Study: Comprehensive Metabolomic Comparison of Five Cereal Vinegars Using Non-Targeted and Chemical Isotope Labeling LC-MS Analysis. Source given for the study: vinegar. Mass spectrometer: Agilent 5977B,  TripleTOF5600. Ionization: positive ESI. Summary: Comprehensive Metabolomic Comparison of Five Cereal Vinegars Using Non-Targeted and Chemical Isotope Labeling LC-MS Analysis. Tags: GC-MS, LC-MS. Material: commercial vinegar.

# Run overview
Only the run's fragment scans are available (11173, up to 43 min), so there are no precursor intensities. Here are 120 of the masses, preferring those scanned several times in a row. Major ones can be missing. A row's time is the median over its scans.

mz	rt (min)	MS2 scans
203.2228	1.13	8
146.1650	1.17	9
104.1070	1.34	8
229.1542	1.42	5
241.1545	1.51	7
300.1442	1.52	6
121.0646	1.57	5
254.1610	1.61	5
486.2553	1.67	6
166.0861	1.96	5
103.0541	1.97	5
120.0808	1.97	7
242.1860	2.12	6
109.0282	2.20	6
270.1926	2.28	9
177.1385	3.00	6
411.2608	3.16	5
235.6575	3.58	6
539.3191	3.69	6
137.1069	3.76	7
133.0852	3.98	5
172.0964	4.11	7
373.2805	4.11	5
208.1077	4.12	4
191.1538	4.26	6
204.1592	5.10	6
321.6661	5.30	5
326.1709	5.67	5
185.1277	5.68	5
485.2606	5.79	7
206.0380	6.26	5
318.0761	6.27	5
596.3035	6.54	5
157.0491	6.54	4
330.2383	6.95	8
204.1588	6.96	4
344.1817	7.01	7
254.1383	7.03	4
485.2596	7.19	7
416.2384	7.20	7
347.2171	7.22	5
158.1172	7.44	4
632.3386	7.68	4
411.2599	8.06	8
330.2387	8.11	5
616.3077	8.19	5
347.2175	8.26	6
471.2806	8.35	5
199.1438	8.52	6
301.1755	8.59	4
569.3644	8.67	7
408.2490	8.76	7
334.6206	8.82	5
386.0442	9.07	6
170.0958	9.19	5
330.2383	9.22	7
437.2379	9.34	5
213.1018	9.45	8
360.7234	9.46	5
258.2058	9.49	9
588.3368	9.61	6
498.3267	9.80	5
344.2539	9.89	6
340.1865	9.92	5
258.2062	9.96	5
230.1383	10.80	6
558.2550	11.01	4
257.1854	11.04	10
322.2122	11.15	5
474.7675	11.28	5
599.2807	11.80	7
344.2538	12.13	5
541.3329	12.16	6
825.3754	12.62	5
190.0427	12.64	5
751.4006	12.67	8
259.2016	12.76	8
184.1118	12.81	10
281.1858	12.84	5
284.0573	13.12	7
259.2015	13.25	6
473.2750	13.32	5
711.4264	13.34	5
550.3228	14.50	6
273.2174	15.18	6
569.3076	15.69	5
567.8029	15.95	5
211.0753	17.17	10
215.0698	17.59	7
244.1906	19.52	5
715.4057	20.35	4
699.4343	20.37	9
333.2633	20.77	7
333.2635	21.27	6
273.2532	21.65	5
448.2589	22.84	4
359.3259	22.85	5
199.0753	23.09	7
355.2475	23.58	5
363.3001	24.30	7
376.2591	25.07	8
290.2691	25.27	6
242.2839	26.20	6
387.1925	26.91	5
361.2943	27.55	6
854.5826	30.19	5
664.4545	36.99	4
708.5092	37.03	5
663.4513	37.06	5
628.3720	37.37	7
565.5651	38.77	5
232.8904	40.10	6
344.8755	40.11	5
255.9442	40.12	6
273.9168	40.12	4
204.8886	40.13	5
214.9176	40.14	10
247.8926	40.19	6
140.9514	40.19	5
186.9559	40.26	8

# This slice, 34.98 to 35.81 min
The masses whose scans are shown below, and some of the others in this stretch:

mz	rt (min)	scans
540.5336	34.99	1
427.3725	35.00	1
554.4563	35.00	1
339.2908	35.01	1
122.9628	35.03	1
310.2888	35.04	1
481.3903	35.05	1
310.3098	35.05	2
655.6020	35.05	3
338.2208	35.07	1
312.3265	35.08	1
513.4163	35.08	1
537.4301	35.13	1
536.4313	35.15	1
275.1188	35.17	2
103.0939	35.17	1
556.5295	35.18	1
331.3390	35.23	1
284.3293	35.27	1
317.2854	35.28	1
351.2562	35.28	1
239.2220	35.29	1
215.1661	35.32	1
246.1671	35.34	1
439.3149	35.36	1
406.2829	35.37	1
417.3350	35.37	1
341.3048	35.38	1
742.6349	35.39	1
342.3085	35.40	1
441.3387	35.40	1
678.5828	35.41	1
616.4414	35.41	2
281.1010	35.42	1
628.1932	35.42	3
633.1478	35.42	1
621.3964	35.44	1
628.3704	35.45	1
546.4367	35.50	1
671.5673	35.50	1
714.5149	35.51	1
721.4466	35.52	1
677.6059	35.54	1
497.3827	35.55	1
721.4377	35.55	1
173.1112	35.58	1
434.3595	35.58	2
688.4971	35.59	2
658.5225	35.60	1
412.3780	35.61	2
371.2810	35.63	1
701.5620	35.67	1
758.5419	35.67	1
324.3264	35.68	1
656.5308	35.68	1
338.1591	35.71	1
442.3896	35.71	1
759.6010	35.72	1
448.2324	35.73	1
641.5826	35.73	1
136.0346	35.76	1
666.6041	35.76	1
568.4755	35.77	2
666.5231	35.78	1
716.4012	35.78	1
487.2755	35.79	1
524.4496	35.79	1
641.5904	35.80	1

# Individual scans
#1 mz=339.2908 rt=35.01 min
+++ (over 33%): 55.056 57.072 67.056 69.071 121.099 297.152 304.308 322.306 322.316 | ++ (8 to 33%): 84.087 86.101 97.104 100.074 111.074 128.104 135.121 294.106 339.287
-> Low-mass fragments fit 69.071 C5H9+.

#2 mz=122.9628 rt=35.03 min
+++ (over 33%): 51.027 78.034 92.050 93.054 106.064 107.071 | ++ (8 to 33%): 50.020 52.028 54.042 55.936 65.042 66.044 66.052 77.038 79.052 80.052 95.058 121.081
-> No confident match or formula.

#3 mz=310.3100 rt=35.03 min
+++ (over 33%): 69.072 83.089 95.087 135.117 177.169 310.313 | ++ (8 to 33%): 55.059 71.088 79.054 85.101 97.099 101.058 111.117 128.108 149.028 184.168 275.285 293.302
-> Ion formula C20H40NO+; adduct and structure open. Much of the strong signal is not assigned to this ion.

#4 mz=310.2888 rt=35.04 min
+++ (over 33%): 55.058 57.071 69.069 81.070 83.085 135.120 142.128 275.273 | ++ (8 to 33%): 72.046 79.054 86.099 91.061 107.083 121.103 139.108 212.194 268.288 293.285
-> Low-mass fragments fit 83.085 C6H11+, 81.070 C6H9+, 69.069 C5H9+, 57.071 C4H9+.

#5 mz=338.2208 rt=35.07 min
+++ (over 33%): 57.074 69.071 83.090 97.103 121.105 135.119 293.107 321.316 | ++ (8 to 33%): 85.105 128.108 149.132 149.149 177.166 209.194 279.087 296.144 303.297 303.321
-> Low-mass fragments fit 128.108 C7H14NO+, 69.071 C5H9+.

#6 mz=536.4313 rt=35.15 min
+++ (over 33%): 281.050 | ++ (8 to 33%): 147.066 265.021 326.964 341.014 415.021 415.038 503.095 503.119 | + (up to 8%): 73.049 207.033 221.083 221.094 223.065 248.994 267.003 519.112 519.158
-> Likely siloxane background ion. Confidence 0.95.

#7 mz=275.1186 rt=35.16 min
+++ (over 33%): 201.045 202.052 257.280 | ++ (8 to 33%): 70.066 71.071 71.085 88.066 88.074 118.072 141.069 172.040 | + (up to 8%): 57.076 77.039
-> Low-mass fragments fit 141.069 C11H9+, 71.085 C5H11+, 70.066 C4H8N+.

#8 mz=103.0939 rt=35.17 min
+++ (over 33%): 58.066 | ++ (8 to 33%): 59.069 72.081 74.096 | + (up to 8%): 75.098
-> Not annotated.

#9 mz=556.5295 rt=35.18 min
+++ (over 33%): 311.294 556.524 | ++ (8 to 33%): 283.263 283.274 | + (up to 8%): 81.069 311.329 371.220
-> Candidate ion formulas, none certain: C34H70NO4+ 0.81. Assuming C34H70NO4+: assigned product ions: 311.329 C21H43O+, 311.294 C20H39O2+, 283.263 C18H35O2+.

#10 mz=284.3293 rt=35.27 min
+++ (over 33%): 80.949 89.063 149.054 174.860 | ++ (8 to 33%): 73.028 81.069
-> Low-mass fragments fit 81.069 C6H9+, 73.028 C3H5O2+.

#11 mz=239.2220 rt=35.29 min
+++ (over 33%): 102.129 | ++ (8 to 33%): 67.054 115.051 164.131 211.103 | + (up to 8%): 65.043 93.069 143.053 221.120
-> Low-mass fragments fit 102.129 C6H16N+. Candidate ion formulas, none certain: C13H27N4+ 0.40.

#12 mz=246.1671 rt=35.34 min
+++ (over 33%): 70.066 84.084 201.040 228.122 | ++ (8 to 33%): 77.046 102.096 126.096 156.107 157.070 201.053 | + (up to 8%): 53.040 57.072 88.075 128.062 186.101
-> Low-mass fragments fit 88.075 C4H10NO+.

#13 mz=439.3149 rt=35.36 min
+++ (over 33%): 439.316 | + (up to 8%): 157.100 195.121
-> Ion formula probably C27H44NaO3+. Another ion of the same compound would help confirm this.

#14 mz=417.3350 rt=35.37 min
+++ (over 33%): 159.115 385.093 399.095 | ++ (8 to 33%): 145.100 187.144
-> Ion formula probably C27H45O3+.

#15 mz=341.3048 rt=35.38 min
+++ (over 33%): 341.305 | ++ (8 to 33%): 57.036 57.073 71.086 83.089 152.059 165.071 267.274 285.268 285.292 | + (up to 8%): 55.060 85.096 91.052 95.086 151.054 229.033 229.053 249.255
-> Ion formula C21H41O3+; adduct and structure open.

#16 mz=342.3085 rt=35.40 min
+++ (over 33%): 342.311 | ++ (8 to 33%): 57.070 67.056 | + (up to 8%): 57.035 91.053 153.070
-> Ion formula probably C21H41O3+. What was isolated is the M+1 isotope of that ion. Confidence 0.87.

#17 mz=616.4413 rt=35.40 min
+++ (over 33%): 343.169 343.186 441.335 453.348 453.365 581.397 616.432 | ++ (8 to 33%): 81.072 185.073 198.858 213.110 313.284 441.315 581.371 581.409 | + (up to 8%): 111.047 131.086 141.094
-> Mass differences fit H2O + NH3 to 581.409. Low-mass fragments fit 131.086 C10H11+.

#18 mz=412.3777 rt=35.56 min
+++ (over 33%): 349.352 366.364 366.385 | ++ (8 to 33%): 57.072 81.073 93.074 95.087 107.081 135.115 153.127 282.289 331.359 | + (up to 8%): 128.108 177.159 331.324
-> Ion formula probably C25H50NO3+.

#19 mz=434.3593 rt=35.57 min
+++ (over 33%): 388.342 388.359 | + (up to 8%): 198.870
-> Ion formula probably C25H49NNaO3+. Another ion of the same compound would help confirm this.

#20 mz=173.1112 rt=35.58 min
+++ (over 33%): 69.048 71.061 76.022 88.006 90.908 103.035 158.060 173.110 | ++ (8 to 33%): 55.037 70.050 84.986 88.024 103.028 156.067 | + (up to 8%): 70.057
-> Low-mass fragments fit 71.061 C3H7N2+. Candidate ion formulas, none certain: C8H17N2S+ 0.10.

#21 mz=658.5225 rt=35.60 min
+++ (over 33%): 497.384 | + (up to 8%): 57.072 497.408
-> Ion formula probably C37H72NO8+. Confidence 0.61.
Peak formulas, by exact mass:
497.384: C29H53O6+

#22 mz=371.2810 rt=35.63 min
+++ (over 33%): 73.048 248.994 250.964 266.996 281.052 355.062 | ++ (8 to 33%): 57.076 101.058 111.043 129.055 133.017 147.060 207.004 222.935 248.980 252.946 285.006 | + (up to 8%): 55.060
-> Likely siloxane background ion. Confidence 0.95.

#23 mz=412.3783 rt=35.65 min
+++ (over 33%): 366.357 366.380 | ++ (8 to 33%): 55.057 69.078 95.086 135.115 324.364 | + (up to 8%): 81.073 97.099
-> Ion formula probably C25H50NO3+. This scan alone may not settle the call. Much of the strong signal is not assigned to this ion.

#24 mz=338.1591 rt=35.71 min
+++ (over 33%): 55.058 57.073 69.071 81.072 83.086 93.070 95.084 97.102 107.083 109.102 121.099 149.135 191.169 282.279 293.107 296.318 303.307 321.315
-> Ion formula probably C17H24NO6+.

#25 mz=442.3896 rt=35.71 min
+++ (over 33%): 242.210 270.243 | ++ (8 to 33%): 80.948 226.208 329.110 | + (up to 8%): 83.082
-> Ion formula probably C26H52NO4+.

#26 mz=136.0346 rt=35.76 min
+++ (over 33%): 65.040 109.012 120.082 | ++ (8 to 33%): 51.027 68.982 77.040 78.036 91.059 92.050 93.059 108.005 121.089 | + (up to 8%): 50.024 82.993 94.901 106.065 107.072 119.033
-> Unassigned.

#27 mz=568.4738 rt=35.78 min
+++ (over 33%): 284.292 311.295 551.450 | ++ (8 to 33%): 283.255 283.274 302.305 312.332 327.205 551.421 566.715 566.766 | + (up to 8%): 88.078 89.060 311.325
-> Ion formula probably C30H66NO8+. This spectrum alone may not be enough to confirm it.

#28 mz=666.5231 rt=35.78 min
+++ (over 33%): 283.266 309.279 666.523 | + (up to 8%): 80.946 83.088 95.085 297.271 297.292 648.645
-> Candidate ion formulas, none certain: C34H72N3O9+ 0.10.

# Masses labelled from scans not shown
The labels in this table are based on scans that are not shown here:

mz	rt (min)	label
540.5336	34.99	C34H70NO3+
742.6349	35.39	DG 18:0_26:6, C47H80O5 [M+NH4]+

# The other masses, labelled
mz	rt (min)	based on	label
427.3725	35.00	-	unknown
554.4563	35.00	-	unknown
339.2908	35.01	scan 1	unknown
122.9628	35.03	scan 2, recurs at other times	unknown (perhaps background, or a peak's tail)
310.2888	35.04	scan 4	unknown
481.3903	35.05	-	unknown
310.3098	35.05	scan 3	probably C20H40NO+ (the spectrum may be mixed)
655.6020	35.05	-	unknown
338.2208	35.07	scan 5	unknown
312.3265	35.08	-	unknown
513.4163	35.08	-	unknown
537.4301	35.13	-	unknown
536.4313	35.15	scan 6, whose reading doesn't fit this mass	unknown
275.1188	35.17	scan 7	unknown
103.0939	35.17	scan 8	unknown
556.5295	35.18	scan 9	unknown
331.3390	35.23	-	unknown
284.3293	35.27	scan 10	unknown
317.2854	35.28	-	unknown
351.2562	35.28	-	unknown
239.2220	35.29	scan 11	unknown
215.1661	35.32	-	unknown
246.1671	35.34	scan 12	unknown
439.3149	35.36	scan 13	tentatively C27H44NaO3+
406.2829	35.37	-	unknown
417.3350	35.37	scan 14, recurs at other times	tentatively C27H45O3+ (perhaps background, or a peak's tail)
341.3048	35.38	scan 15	probably C21H41O3+
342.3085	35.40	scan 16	perhaps an isotope peak of C21H41O3+
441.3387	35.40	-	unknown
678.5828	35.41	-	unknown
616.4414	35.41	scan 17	unknown
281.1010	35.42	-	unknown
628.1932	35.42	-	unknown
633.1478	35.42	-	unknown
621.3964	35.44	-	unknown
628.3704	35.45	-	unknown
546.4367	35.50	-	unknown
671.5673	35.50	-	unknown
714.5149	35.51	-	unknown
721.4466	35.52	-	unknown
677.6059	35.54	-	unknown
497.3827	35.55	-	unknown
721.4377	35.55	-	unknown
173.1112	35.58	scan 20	unknown
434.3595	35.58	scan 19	tentatively C25H49NNaO3+
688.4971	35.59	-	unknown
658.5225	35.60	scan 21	tentatively C37H72NO8+
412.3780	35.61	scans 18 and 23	tentatively C25H50NO3+
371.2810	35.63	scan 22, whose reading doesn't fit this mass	unknown
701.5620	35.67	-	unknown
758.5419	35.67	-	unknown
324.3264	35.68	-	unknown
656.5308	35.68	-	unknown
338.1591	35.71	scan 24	tentatively C17H24NO6+
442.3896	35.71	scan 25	tentatively C26H52NO4+
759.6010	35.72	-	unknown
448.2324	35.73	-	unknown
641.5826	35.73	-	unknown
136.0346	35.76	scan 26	unknown
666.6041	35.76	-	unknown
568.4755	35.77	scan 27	tentatively C30H66NO8+
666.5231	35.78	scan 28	unknown
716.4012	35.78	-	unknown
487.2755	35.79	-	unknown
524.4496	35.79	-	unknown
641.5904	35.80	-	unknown